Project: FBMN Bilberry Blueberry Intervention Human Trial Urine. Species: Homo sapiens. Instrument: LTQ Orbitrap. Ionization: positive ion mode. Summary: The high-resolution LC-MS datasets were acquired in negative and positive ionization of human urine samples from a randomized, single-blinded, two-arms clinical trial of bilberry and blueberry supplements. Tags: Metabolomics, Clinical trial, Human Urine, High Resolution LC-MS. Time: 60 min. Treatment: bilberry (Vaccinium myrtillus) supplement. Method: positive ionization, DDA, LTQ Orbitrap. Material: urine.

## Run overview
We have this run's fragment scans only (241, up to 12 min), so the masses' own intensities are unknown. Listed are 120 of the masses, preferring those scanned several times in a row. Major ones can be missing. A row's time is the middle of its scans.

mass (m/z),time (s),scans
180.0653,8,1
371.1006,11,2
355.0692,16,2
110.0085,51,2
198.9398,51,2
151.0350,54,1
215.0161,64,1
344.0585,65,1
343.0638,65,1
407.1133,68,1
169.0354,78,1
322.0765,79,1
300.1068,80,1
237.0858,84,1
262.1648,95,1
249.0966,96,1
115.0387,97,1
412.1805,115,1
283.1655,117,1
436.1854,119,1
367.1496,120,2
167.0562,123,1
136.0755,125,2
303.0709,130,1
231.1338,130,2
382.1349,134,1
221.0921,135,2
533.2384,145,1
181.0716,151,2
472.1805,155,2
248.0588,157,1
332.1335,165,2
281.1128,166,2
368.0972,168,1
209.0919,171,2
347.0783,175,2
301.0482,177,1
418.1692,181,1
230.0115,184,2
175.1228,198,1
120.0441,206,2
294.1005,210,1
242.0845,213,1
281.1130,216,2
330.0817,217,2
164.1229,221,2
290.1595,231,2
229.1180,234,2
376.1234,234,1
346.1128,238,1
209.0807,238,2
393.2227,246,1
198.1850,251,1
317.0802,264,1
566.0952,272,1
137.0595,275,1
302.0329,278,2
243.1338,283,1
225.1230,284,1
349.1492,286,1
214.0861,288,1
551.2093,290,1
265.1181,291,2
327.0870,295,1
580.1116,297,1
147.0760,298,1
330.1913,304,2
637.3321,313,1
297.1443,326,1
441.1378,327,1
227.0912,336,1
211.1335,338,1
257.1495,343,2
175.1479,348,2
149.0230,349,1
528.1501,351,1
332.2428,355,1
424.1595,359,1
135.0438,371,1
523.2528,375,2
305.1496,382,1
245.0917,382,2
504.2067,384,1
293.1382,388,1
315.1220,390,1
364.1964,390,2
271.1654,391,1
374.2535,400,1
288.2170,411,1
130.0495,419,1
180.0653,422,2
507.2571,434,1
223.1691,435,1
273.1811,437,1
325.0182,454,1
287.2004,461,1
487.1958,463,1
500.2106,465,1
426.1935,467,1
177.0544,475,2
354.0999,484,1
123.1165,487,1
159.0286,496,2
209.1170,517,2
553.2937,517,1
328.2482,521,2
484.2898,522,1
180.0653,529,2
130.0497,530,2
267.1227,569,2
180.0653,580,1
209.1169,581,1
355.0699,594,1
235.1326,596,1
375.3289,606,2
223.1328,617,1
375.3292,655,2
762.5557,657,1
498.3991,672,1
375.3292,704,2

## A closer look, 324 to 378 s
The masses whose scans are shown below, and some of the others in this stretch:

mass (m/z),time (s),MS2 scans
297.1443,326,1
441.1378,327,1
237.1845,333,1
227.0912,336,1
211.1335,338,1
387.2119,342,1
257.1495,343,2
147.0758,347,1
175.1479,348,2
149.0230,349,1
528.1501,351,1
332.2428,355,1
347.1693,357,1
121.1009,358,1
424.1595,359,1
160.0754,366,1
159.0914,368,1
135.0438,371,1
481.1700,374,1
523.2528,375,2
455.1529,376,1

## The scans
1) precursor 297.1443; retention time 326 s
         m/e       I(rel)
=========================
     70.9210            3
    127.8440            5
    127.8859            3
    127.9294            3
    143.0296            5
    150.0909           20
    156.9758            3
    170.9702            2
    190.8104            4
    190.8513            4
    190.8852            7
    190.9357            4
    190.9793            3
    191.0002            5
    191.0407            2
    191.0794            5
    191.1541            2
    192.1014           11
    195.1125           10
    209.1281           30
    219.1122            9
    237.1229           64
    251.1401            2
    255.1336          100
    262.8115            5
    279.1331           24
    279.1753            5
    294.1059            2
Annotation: Ion C14H21N2O5+, likely [M+H]+ of C14H20N2O5; structure open.
Annotated peaks: m/z 150.0909 C9H12NO+ (C5H9NO4 lost) | m/z 192.1014 C11H14NO2+ (C3H7NO3 lost) | m/z 195.1125 C10H15N2O2+ (C4H6O3 lost) | m/z 209.1281 C11H17N2O2+ (C3H4O3 lost) | m/z 219.1122 C12H15N2O2+ (C2H6O3 lost) | m/z 237.1229 C12H17N2O3+ (C2H4O2 lost) | m/z 255.1336 C12H19N2O4+ (C2H2O lost) | m/z 279.1331 C14H19N2O4+ (H2O lost)

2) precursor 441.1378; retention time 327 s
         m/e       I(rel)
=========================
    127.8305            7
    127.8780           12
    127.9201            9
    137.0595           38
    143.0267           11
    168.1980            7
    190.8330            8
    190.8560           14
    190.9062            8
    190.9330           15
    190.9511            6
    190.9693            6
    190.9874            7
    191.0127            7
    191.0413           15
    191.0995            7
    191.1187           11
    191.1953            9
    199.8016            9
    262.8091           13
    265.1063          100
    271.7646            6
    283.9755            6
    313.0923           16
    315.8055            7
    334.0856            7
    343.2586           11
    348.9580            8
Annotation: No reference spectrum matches. No formula scored well. Neutral losses: C6H8O6 to 265.1063.

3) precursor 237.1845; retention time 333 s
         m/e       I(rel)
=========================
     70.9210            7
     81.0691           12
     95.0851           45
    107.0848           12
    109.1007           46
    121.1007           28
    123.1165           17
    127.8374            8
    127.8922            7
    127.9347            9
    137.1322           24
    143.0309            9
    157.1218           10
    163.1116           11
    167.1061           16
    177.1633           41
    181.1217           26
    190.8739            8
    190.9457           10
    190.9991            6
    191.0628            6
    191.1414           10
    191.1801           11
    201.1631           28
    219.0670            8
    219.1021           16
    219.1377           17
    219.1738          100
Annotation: Ion formula C15H25O2+; adduct and structure open.
Annotated peaks: m/z 81.0691 C6H9+ (C9H16O2 lost) | m/z 95.0851 C7H11+ (C8H14O2 lost) | m/z 107.0848 C8H11+ (C7H14O2 lost) | m/z 109.1007 C8H13+ (C7H12O2 lost) | m/z 121.1007 C9H13+ (C6H12O2 lost) | m/z 123.1165 C9H15+ (C6H10O2 lost) | m/z 137.1322 C10H17+ (C5H8O2 lost) | m/z 157.1218 C9H17O2+ (C6H8 lost) | m/z 163.1116 C11H15O+ (C4H10O lost) | m/z 167.1061 C10H15O2+ (C5H10 lost) | m/z 177.1633 C13H21+ (C2H4O2 lost) | m/z 181.1217 C11H17O2+ (C4H8 lost) | m/z 201.1631 C15H21+ (2 H2O lost) | m/z 219.1738 C15H23O+ (H2O lost)

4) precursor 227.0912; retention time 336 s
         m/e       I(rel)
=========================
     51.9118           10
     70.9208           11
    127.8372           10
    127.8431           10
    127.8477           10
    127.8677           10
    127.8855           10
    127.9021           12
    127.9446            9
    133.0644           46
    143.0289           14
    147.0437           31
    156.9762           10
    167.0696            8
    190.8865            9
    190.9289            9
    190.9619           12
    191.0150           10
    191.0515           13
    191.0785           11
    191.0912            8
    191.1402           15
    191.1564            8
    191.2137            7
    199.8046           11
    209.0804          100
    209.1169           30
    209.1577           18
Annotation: Ion formula C11H15O5+; adduct and structure open. Much of the strong signal is not assigned to this ion.

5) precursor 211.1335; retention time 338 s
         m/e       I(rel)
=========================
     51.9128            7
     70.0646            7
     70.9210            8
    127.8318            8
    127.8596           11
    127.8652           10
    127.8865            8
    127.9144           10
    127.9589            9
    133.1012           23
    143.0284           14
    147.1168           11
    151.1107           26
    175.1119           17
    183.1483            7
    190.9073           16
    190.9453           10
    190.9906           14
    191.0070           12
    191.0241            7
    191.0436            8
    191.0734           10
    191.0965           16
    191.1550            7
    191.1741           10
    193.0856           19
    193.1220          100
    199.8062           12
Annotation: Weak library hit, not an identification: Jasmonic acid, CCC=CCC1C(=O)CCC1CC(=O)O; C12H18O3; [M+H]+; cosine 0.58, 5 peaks. No formula scored well. Neutral losses: H2O to 193.1220, 2 H2O to 175.1119, CH2O2 + H2O to 147.1168.

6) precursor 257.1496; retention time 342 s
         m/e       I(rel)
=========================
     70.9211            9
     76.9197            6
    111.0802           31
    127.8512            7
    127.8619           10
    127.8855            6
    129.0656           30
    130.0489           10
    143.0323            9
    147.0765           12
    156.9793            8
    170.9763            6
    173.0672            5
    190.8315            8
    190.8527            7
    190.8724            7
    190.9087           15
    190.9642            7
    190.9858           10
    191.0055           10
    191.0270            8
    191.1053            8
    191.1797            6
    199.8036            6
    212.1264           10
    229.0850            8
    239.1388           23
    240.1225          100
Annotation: Ion formula C12H21N2O4+; adduct and structure open.
Annotated peaks: m/z 111.0802 C7H11O+ (C5H10N2O3 lost) | m/z 129.0656 C5H9N2O2+ (C7H12O2 lost) | m/z 130.0489 C5H8NO3+ (C7H13NO lost) | m/z 147.0765 C5H11N2O3+ (C7H10O lost) | m/z 239.1388 C12H19N2O3+ (H2O lost) | m/z 240.1225 C12H18NO4+ (NH3 lost)

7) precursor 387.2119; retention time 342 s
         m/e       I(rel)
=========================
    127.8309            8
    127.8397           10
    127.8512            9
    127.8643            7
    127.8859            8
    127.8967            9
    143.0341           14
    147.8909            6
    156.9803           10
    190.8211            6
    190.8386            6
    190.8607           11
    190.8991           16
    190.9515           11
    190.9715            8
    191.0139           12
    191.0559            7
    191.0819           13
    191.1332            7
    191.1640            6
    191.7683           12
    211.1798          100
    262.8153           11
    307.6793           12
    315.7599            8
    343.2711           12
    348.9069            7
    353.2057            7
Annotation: Ion formula probably C18H31N2O7+.
Annotated peaks: m/z 191.0819 C10H11N2O2+ | m/z 191.1640 C10H23O3+ (C8H8N2O4 lost) | m/z 211.1798 C12H23N2O+ (C6H8O6 lost)

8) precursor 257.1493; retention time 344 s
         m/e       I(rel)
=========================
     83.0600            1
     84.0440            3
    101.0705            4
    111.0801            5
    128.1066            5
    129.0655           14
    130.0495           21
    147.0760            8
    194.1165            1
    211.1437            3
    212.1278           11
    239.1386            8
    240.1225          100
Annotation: Ion C12H21N2O4+, likely [M+H]+ of C12H20N2O4; structure open.
Annotated peaks: m/z 111.0801 C7H11O+ (C5H10N2O3 lost) | m/z 128.1066 C7H14NO+ (C5H7NO3 lost) | m/z 129.0655 C5H9N2O2+ (C7H12O2 lost) | m/z 130.0495 C5H8NO3+ (C7H13NO lost) | m/z 147.0760 C5H11N2O3+ (C7H10O lost) | m/z 212.1278 C11H18NO3+ (CH3NO lost) | m/z 239.1386 C12H19N2O3+ (H2O lost) | m/z 240.1225 C12H18NO4+ (NH3 lost)

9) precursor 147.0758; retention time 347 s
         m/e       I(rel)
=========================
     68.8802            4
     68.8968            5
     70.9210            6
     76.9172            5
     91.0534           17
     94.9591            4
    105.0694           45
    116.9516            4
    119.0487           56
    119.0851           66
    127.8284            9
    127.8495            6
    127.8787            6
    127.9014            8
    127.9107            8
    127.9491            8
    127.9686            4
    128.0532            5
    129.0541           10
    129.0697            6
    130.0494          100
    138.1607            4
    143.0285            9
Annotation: [M+H]+ of C5H10N2O3, probably Glutamine, NC(=O)CCC(N)C(=O)O. Much of the strong signal is not assigned to this ion.

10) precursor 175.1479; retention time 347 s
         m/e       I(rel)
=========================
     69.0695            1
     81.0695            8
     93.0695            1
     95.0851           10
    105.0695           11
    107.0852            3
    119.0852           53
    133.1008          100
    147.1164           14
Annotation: Ion formula C13H19+; adduct and structure open.
Structure candidates for C13H20O [M+H-H2O]+, most likely first: 0.12 2,5,5-trimethyl-1,3,6,7-tetrahydronaphthalen-2-ol, CC1(O)CC=C2C(=CCCC2(C)C)C1 | 0.03 CC1=CC2=CC(O)CC(C)(C)C2CC1 (in silico) | 0.85 something else
Annotated peaks: m/z 81.0695 C6H9+ (C7H10 lost) | m/z 95.0851 C7H11+ (C6H8 lost) | m/z 105.0695 C8H9+ (C5H10 lost) | m/z 119.0852 C9H11+ (C4H8 lost) | m/z 133.1008 C10H13+ (C3H6 lost) | m/z 147.1164 C11H15+ (C2H4 lost)

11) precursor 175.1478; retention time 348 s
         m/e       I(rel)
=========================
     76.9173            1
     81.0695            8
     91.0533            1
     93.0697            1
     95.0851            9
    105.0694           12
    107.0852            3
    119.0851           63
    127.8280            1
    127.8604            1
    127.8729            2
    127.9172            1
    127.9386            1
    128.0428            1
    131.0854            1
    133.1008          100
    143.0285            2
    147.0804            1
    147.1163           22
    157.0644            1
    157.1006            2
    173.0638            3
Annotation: Ion formula C13H19+; adduct and structure open.
Structure candidates for C13H20O [M+H-H2O]+, most likely first: 0.12 2,5,5-trimethyl-1,3,6,7-tetrahydronaphthalen-2-ol, CC1(O)CC=C2C(=CCCC2(C)C)C1 | 0.03 CC1=CC2=CC(O)CC(C)(C)C2CC1 (in silico) | 0.85 something else
Annotated peaks: m/z 81.0695 C6H9+ (C7H10 lost) | m/z 95.0851 C7H11+ (C6H8 lost) | m/z 105.0694 C8H9+ (C5H10 lost) | m/z 119.0851 C9H11+ (C4H8 lost) | m/z 133.1008 C10H13+ (C3H6 lost) | m/z 147.1163 C11H15+ (C2H4 lost)

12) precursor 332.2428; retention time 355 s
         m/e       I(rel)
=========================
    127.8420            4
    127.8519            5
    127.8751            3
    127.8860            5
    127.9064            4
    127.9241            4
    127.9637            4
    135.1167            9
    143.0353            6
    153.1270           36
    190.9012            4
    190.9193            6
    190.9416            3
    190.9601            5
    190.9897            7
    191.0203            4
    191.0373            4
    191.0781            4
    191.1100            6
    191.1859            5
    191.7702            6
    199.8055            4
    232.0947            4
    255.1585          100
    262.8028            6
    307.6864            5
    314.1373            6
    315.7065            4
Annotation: Ion formula probably C17H34NO5+.
Annotated peaks: m/z 135.1167 C10H15+ | m/z 153.1270 C10H17O+ (C7H17NO4 lost) | m/z 255.1585 C14H23O4+

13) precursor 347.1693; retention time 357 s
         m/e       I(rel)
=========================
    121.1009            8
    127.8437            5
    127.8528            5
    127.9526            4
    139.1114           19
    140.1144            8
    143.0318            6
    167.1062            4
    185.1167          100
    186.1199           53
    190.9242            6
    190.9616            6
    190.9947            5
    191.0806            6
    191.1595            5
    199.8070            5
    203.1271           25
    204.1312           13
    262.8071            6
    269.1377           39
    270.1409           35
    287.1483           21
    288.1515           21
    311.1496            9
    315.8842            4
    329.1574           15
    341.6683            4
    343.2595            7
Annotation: Ion C16H27O8+, likely [M+H]+ of C16H26O8; structure open.
Annotated peaks: m/z 121.1009 C9H13+ | m/z 139.1114 C9H15O+ | m/z 167.1062 C10H15O2+ (C6H12O6 lost) | m/z 185.1167 C10H17O3+ (C6H10O5 lost) | m/z 203.1271 C10H19O4+ (C6H8O4 lost) | m/z 269.1377 C14H21O5+ (C2H6O3 lost) | m/z 287.1483 C14H23O6+ (C2H4O2 lost)

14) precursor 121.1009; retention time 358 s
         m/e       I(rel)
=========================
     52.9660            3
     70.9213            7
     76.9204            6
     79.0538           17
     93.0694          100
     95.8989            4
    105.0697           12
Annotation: Ion formula C9H13+; adduct and structure open.
Structure candidates for C9H14O [M+H-H2O]+, most likely first: 0.06 5-prop-1-en-2-ylcyclohex-2-en-1-ol, C=C(C)C1CC=CC(O)C1 | 0.05 2-methylocta-3,5,7-trien-2-ol, C=CC=CC=CC(C)(C)O | 0.89 something else
Annotated peaks: m/z 79.0538 C6H7+ (C3H6 lost) | m/z 93.0694 C7H9+ (C2H4 lost) | m/z 105.0697 C8H9+ (CH4 lost)

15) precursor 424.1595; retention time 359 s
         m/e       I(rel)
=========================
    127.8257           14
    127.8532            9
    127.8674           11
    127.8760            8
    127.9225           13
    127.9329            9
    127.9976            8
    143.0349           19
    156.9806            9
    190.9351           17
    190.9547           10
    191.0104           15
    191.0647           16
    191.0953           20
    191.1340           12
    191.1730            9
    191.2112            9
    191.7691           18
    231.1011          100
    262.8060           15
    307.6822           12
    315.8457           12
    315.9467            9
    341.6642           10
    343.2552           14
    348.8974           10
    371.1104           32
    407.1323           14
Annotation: Ion formula probably C20H26NO9+.

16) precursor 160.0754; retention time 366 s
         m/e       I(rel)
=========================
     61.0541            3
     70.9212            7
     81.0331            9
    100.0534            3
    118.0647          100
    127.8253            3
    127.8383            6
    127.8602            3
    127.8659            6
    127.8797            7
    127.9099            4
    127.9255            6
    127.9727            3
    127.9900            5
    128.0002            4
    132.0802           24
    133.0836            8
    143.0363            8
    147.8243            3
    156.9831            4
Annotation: Ion C10H10NO+, likely [M+H]+ of C10H9NO; structure open.
Structure candidates for C10H9NO [M+H]+, most likely first: 0.11 Indole-3-acetaldehyde, O=CCc1c[nH]c2ccccc12 | 0.89 something else
Annotated peaks: m/z 81.0331 C5H5O+ (C5H5N lost) | m/z 118.0647 C8H8N+ (C2H2O lost) | m/z 132.0802 C9H10N+ (CO lost)

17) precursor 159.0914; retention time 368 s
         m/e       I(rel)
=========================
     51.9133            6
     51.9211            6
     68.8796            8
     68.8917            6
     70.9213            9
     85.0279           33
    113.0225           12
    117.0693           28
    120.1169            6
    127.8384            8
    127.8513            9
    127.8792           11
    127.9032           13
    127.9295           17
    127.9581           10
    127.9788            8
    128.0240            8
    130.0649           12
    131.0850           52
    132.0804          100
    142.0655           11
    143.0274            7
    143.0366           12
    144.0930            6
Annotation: Ion C10H11N2+, likely [M+H]+ of C10H10N2; structure open.

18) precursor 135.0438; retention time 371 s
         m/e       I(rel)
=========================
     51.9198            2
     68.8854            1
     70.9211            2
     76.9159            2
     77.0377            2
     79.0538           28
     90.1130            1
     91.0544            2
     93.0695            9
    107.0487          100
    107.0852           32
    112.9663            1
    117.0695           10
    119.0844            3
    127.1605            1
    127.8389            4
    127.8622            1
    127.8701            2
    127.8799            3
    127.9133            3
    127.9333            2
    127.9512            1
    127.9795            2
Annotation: Ion C8H7O2+, likely [M+H]+ of C8H6O2; structure open. A better scan would help confirm this.
Annotated peaks: m/z 79.0538 C6H7+ (C2O2 lost) | m/z 107.0487 C7H7O+ (CO lost)

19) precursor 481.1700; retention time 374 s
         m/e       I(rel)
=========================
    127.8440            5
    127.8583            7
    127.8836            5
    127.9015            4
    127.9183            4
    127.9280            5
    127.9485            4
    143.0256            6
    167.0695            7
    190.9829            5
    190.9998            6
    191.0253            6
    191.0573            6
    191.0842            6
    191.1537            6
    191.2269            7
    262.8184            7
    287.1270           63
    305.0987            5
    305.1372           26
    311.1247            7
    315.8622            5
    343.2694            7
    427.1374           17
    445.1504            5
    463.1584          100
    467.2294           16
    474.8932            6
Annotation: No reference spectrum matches. Ranked ion formulas (unconfirmed): C22H27F2N4O4S+ 0.09. Neutral losses: H2O to 463.1584, 3 H2O to 427.1374, C6H8O6 to 305.1372.

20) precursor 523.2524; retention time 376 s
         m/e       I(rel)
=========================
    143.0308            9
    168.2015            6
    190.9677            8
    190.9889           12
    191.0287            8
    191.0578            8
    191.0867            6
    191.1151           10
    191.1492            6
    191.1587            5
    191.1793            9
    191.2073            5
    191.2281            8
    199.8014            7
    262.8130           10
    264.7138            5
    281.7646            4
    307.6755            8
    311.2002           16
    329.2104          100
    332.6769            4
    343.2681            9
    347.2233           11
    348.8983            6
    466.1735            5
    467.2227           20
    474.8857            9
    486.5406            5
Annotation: Ion C27H39O10+, likely [M+H]+ of C27H38O10; structure open. A better scan would help confirm this.
Structure candidates for C27H40O11 [M+H-H2O]+, most likely first: 0.11 Tetrahydroaldosterone-3-glucuronide, CC12CCC(OC3OC(C(=O)O)C(O)C(O)C3O)CC1CCC1C2C2CC3(C(O)O2)C(C(=O)CO)CCC13 | 0.89 something else
Annotated peaks: m/z 191.1793 C14H23+ | m/z 311.2002 C21H27O2+ | m/z 329.2104 C21H29O3+ (C6H10O7 lost)

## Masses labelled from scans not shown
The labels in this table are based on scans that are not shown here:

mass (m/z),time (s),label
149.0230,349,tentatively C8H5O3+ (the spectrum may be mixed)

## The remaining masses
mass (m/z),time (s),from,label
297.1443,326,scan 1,probably C14H20N2O5 [M+H]+
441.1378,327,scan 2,unknown
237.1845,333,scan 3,C15H25O2+
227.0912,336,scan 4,probably C11H15O5+ (the spectrum may be mixed)
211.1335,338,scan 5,unknown
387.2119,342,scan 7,tentatively C18H31N2O7+
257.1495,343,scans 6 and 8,probably C12H20N2O4 [M+H]+
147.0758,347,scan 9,"likely Glutamine, C5H10N2O3 [M+H]+ (the spectrum may be mixed)"
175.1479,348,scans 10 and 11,C13H19+
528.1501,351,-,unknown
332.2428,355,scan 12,tentatively C17H34NO5+
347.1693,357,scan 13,probably C16H26O8 [M+H]+
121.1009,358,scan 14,C9H13+
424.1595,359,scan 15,tentatively C20H26NO9+
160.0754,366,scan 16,probably C10H9NO [M+H]+
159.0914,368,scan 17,probably C10H10N2 [M+H]+
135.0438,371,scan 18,probably C8H6O2 [M+H]+
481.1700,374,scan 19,unknown
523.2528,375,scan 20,probably C27H38O10 [M+H]+
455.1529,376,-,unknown